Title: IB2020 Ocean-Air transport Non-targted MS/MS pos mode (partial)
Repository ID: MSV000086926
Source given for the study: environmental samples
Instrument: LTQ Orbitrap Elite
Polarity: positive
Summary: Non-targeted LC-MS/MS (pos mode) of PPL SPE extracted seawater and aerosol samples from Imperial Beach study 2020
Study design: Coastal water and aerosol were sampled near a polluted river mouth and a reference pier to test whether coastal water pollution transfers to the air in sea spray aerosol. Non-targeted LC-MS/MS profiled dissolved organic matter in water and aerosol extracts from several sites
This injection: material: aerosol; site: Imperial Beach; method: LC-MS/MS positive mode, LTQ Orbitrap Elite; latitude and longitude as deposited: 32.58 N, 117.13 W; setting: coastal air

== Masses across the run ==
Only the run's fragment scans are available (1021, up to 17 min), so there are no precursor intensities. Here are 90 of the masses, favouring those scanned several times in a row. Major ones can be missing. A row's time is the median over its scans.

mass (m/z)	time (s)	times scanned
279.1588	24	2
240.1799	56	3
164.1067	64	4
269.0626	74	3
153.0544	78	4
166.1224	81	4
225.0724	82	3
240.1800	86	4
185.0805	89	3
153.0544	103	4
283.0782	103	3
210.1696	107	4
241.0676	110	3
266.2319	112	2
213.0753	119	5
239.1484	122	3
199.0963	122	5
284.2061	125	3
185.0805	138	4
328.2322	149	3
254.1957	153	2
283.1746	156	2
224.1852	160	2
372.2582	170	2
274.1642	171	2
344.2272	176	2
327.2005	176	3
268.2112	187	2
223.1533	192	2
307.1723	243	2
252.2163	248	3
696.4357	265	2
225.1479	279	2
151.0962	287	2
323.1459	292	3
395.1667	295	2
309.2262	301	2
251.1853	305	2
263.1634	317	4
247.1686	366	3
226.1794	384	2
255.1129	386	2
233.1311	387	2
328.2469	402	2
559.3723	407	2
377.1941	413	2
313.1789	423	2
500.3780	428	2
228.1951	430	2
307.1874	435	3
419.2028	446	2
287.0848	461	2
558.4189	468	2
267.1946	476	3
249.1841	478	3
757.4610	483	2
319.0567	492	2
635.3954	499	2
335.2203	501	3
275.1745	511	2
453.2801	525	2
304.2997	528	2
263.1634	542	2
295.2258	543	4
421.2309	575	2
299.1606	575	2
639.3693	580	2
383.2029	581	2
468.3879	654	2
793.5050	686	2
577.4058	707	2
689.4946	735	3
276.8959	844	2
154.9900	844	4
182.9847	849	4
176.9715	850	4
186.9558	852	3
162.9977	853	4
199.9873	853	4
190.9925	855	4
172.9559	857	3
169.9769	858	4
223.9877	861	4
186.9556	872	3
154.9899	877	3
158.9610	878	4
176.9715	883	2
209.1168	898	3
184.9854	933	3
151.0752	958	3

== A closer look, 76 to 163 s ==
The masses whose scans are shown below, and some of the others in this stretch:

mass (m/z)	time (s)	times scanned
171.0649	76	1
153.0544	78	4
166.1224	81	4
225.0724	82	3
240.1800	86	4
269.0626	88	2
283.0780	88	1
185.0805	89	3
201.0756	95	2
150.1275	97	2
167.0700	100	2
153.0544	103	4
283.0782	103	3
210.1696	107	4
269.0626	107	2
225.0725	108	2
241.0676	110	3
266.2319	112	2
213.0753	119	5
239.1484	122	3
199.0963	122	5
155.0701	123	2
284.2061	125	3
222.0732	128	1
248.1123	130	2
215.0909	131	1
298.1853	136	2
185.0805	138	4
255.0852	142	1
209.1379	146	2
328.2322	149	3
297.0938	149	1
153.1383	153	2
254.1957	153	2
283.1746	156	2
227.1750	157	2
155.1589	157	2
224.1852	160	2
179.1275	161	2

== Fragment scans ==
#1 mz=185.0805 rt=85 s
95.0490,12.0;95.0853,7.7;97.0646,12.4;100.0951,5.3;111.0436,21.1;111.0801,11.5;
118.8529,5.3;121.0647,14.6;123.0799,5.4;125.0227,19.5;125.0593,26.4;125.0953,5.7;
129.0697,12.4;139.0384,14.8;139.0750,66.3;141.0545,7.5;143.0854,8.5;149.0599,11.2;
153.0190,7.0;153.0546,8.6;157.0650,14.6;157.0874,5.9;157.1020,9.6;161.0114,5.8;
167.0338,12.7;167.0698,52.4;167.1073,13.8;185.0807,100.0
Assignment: C9H13O4+; most likely C9H12O4 as [M+H]+. No structure assigned.
Peak assignments:
- 95.0490 C6H7O+ (C3H6O3 lost)
- 95.0853 C7H11+ (C2H2O4 lost)
- 97.0646 C6H9O+ (C3H4O3 lost)
- 111.0436 C6H7O2+ (C3H6O2 lost)
- 111.0801 C7H11O+ (C2H2O3 lost)
- 121.0647 C8H9O+ (CH2O2 + H2O lost)
- 123.0799 C8H11O+ (CH2O3 lost)
- 125.0227 C6H5O3+ (C3H8O lost)
- 125.0593 C7H9O2+ (C2H4O2 lost)
- 139.0384 C7H7O3+ (C2H6O lost)
- 139.0750 C8H11O2+ (CH2O2 lost)
- 141.0545 C7H9O3+ (C2H4O lost)
- 149.0599 C9H9O2+ (2 H2O lost)
- 153.0546 C8H9O3+ (CH4O lost)
- 167.0698 C9H11O3+ (H2O lost)
- 185.0807 C9H13O4+ precursor

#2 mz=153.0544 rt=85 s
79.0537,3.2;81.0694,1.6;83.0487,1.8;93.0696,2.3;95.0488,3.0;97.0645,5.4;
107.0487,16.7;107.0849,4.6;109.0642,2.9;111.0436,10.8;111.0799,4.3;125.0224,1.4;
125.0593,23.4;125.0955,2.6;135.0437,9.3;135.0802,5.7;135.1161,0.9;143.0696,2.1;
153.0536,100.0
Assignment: The ion is C8H9O3+.
Peak assignments:
- 79.0537 C6H7+ (C2H2O3 lost)
- 81.0694 C6H9+ (C2O3 lost)
- 83.0487 C5H7O+ (C3H2O2 lost)
- 95.0488 C6H7O+ (C2H2O2 lost)
- 97.0645 C6H9O+ (C2O2 lost)
- 107.0487 C7H7O+ (CH2O2 lost)
- 109.0642 C7H9O+ (CO2 lost)
- 111.0436 C6H7O2+ (C2H2O lost)
- 125.0224 C6H5O3+ (C2H4 lost)
- 125.0593 C7H9O2+ (CO lost)
- 135.0437 C8H7O2+ (H2O lost)
- 153.0536 C8H9O3+ precursor

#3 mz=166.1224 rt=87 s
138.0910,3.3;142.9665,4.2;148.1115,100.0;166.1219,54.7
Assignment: The ion is C10H16NO+. Class: Benzene and substituted derivatives.
Peak assignments:
- 148.1115 C10H14N+ (H2O lost)
- 166.1219 C10H16NO+ precursor

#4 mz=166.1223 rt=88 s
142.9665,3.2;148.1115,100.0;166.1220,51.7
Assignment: The ion is C10H16NO+.
Peak assignments:
- 148.1115 C10H14N+ (H2O lost)
- 166.1220 C10H16NO+ precursor

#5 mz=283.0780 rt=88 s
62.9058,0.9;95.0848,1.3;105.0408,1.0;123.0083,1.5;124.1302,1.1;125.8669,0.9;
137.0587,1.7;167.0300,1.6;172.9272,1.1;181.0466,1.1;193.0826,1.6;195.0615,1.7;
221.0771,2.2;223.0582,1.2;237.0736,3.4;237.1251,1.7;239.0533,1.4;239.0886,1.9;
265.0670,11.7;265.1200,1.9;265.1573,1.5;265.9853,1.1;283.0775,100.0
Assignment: The ion is C11H16NaO7+.
Peak assignments:
- 95.0848 C7H11+
- 137.0587 C8H9O2+
- 167.0300 C6H8NaO4+
- 181.0466 C7H10NaO4+
- 193.0826 C9H14NaO3+ (C2H2O4 lost)
- 195.0615 C8H12NaO4+ (C3H4O3 lost)
- 221.0771 C10H14NaO4+ (CH2O3 lost)
- 239.0886 C10H16NaO5+ (CO2 lost)
- 265.0670 C11H14NaO6+ (H2O lost)
- 283.0775 C11H16NaO7+ precursor

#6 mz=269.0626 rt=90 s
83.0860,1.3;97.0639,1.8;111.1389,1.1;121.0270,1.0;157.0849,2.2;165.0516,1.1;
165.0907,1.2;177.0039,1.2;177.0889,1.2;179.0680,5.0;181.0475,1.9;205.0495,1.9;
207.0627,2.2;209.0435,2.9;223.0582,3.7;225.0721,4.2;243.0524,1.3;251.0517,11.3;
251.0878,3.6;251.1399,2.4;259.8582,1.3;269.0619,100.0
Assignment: C10H14NaO7+; most likely C10H14O7 as [M+Na]+. No structure assigned.
Peak assignments:
- 83.0860 C6H11+
- 97.0639 C6H9O+
- 121.0270 C7H5O2+
- 157.0849 C8H13O3+
- 165.0516 C7H10NaO3+
- 179.0680 C8H12NaO3+ (C2H2O4 lost)
- 207.0627 C9H12NaO4+ (CH2O3 lost)
- 209.0435 C10H9O5+
- 225.0721 C9H14NaO5+ (CO2 lost)
- 251.0517 C10H12NaO6+ (H2O lost)
- 269.0619 C10H14NaO7+ precursor

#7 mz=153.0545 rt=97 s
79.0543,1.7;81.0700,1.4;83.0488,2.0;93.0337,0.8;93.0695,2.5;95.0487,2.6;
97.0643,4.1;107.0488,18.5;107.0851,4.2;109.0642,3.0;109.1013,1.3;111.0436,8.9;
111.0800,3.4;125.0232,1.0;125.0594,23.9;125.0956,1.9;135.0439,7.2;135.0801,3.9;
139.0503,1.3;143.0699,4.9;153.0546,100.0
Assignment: The ion is C8H9O3+.
Peak assignments:
- 79.0543 C6H7+ (C2H2O3 lost)
- 81.0700 C6H9+ (C2O3 lost)
- 83.0488 C5H7O+ (C3H2O2 lost)
- 95.0487 C6H7O+ (C2H2O2 lost)
- 97.0643 C6H9O+ (C2O2 lost)
- 107.0488 C7H7O+ (CH2O2 lost)
- 109.0642 C7H9O+ (CO2 lost)
- 111.0436 C6H7O2+ (C2H2O lost)
- 125.0232 C6H5O3+ (C2H4 lost)
- 125.0594 C7H9O2+ (CO lost)
- 135.0439 C8H7O2+ (H2O lost)
- 153.0546 C8H9O3+ precursor

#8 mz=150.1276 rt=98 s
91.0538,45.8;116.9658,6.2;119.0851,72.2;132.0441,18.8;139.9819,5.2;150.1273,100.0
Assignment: The ion is C10H16N+. Class: Benzene and substituted derivatives.
Peak assignments:
- 91.0538 C7H7+ (C3H9N lost)
- 119.0851 C9H11+ (CH5N lost)
- 150.1273 C10H16N+ precursor

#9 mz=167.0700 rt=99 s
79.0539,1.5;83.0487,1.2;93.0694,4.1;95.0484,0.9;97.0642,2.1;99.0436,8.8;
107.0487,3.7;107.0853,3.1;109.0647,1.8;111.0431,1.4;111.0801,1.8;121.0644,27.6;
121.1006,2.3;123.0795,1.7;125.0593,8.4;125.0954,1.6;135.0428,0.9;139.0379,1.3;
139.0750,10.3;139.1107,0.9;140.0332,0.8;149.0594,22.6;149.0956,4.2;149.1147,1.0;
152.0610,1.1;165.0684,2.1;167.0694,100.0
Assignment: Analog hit: 3,4-dihydroxyphenylglycol | OCC(O)c1ccc(O)c(O)c1 | [M+H-H2O]+ | delta +14.0157 | +CH2. Ion formula C9H11O3+. Most simply one more CH2 (methylated form or homolog), position undetermined. The scaffold is a hypothesis.
Peak assignments:
- 79.0539 C6H7+ (C3H4O3 lost)
- 83.0487 C5H7O+ (C4H4O2 lost)
- 93.0694 C7H9+ (C2H2O3 lost)
- 95.0484 C6H7O+ (C3H4O2 lost)
- 97.0642 C6H9O+ (C3H2O2 lost)
- 107.0487 C7H7O+ (C2H4O2 lost)
- 109.0647 C7H9O+ (C2H2O2 lost)
- 111.0431 C6H7O2+ (C3H4O lost)
- 111.0801 C7H11O+ (C2O2 lost)
- 121.0644 C8H9O+ (CH2O2 lost)
- 125.0593 C7H9O2+ (C2H2O lost)
- 135.0428 C8H7O2+ (CH4O lost)
- 139.0379 C7H7O3+ (C2H4 lost)
- 139.0750 C8H11O2+ (CO lost)
- 149.0594 C9H9O2+ (H2O lost)
- 167.0694 C9H11O3+ precursor

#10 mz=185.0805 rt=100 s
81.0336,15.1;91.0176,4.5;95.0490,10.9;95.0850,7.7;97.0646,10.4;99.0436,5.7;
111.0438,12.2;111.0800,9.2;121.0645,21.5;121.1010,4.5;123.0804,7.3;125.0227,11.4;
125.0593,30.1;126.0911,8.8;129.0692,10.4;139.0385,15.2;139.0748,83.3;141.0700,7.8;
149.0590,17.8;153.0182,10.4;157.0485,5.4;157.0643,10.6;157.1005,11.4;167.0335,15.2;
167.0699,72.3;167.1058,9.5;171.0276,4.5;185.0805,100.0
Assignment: C9H13O4+; most likely C9H12O4 as [M+H]+. No structure assigned.
Peak assignments:
- 81.0336 C5H5O+
- 95.0490 C6H7O+ (C3H6O3 lost)
- 95.0850 C7H11+ (C2H2O4 lost)
- 97.0646 C6H9O+ (C3H4O3 lost)
- 99.0436 C5H7O2+ (C4H6O2 lost)
- 111.0438 C6H7O2+ (C3H6O2 lost)
- 111.0800 C7H11O+ (C2H2O3 lost)
- 121.0645 C8H9O+ (CH2O2 + H2O lost)
- 123.0804 C8H11O+ (CH2O3 lost)
- 125.0227 C6H5O3+ (C3H8O lost)
- 125.0593 C7H9O2+ (C2H4O2 lost)
- 139.0385 C7H7O3+ (C2H6O lost)
- 139.0748 C8H11O2+ (CH2O2 lost)
- 149.0590 C9H9O2+ (2 H2O lost)
- 157.0485 C7H9O4+ (C2H4 lost)
- 167.0699 C9H11O3+ (H2O lost)
- 185.0805 C9H13O4+ precursor

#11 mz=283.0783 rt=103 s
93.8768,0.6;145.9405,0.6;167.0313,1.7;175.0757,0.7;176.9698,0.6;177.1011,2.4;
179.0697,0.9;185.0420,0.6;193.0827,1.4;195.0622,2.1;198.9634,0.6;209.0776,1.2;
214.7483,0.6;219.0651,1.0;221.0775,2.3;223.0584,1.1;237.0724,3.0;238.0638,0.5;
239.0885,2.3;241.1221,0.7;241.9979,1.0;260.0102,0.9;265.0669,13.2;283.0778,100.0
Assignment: C11H16NaO7+; most likely C11H16O7 as [M+Na]+. No structure assigned.
Peak assignments:
- 167.0313 C6H8NaO4+
- 179.0697 C10H11O3+
- 185.0420 C6H10NaO5+ (C5H6O2 lost)
- 193.0827 C9H14NaO3+ (C2H2O4 lost)
- 195.0622 C8H12NaO4+ (C3H4O3 lost)
- 209.0776 C9H14NaO4+ (C2H2O3 lost)
- 221.0775 C10H14NaO4+ (CH2O3 lost)
- 223.0584 C11H11O5+
- 237.0724 C10H14NaO5+ (CH2O2 lost)
- 239.0885 C10H16NaO5+ (CO2 lost)
- 265.0669 C11H14NaO6+ (H2O lost)
- 283.0778 C11H16NaO7+ precursor

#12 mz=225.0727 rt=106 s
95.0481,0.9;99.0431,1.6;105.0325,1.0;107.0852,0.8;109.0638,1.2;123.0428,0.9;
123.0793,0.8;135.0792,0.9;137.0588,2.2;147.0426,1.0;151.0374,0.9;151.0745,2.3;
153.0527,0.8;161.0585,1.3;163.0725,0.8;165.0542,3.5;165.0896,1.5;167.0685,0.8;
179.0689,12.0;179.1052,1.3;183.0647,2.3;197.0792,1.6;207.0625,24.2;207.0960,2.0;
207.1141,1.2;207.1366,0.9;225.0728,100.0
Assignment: C9H14NaO5+; most likely C9H14O5 as [M+Na]+. No structure assigned.
Peak assignments:
- 99.0431 C5H7O2+
- 105.0325 C7H5O+
- 109.0638 C7H9O+
- 137.0588 C8H9O2+
- 147.0426 C9H7O2+
- 151.0745 C9H11O2+
- 165.0542 C9H9O3+
- 183.0647 C9H11O4+
- 207.0625 C9H12NaO4+ (H2O lost)
- 225.0728 C9H14NaO5+ precursor

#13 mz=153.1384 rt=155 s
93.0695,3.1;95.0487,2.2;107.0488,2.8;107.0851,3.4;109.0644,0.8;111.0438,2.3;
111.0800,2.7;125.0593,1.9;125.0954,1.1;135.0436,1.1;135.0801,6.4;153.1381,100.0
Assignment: Tentative composition C9H17N2+.

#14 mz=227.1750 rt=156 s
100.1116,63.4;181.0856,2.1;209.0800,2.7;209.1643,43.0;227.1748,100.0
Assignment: C12H23N2O2+; most likely C12H22N2O2 as [M+H]+. No structure assigned.
Ranked candidates for C12H22N2O2 [M+H]+:
- 1,8-diazacyclotetradecane-2,7-dione, O=C1CCCCC(=O)NCCCCCCN1: 0.38
- none of these: 0.62
Peak assignments:
- 100.1116 C6H14N+
- 209.1643 C12H21N2O+ (H2O lost)
- 227.1748 C12H23N2O2+ precursor

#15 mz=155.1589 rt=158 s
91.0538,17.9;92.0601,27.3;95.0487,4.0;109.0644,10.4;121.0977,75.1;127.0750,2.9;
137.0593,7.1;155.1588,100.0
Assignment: Unassigned.

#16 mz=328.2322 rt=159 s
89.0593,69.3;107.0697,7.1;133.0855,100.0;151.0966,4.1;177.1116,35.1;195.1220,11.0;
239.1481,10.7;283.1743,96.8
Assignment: C14H34NO7+; most likely C14H30O7 as [M+NH4]+. No structure assigned. Class: Organooxygen compounds.
Ranked candidates for C14H30O7 [M+NH4]+:
- CCOCCOCCOCCOCCOCCOCCO: 0.61
- none of these: 0.39
Peak assignments:
- 89.0593 C4H9O2+
- 107.0697 C4H11O3+
- 133.0855 C6H13O3+
- 151.0966 C6H15O4+
- 177.1116 C8H17O4+
- 195.1220 C8H19O5+
- 239.1481 C10H23O6+ (C4H11NO lost)
- 283.1743 C12H27O7+ (C2H7N lost)

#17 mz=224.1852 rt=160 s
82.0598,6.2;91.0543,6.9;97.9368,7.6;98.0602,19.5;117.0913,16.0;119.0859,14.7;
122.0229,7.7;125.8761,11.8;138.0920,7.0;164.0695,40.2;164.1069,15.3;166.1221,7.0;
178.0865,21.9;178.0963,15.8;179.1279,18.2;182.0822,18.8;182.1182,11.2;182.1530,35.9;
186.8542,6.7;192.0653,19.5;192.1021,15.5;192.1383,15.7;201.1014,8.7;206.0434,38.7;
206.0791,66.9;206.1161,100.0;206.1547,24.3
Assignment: Neutral losses: C2H7N to 179.1279.

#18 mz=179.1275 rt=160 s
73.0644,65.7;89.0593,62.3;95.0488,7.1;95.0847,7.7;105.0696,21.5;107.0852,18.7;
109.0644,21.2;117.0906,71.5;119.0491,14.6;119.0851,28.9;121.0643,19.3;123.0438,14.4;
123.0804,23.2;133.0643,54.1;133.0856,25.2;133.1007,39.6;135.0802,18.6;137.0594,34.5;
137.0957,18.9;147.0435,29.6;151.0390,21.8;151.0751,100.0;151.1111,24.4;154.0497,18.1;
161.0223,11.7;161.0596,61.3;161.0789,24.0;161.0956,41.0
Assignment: The ion is C8H19O4+.

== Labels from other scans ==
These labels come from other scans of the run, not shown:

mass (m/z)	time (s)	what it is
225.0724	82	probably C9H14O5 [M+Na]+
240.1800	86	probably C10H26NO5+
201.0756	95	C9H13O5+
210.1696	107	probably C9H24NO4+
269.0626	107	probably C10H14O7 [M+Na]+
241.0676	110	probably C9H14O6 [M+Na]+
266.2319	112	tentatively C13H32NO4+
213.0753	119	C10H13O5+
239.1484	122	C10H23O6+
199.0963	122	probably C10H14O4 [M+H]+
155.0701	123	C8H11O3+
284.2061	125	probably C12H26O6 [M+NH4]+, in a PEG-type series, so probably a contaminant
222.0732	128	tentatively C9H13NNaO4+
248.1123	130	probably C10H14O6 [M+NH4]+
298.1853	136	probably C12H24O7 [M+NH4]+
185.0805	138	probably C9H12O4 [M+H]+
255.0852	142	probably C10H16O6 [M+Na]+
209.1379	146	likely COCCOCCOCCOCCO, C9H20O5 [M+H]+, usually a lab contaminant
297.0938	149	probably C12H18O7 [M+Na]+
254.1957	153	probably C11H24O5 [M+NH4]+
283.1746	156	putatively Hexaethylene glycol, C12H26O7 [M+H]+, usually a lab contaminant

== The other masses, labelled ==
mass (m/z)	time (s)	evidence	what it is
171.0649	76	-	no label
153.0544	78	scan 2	C8H9O3+
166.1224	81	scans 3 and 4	C10H16NO+
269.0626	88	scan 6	probably C10H14O7 [M+Na]+
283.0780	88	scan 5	C11H16NaO7+
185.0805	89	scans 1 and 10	probably C9H12O4 [M+H]+
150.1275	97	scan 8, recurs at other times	C10H16N+ (perhaps background, or a peak's tail)
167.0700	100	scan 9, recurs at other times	C9H11O3+ (perhaps background, or a peak's tail)
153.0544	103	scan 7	C8H9O3+
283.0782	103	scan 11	probably C11H16O7 [M+Na]+
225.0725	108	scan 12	probably C9H14O5 [M+Na]+
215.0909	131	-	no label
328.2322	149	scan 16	probably C14H30O7 [M+NH4]+, in a PEG-type series, so probably a contaminant
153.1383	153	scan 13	tentatively C9H17N2+
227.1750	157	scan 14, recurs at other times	probably C12H22N2O2 [M+H]+ (perhaps background, or a peak's tail)
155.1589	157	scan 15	no label
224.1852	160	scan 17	no label
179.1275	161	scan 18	probably C8H19O4+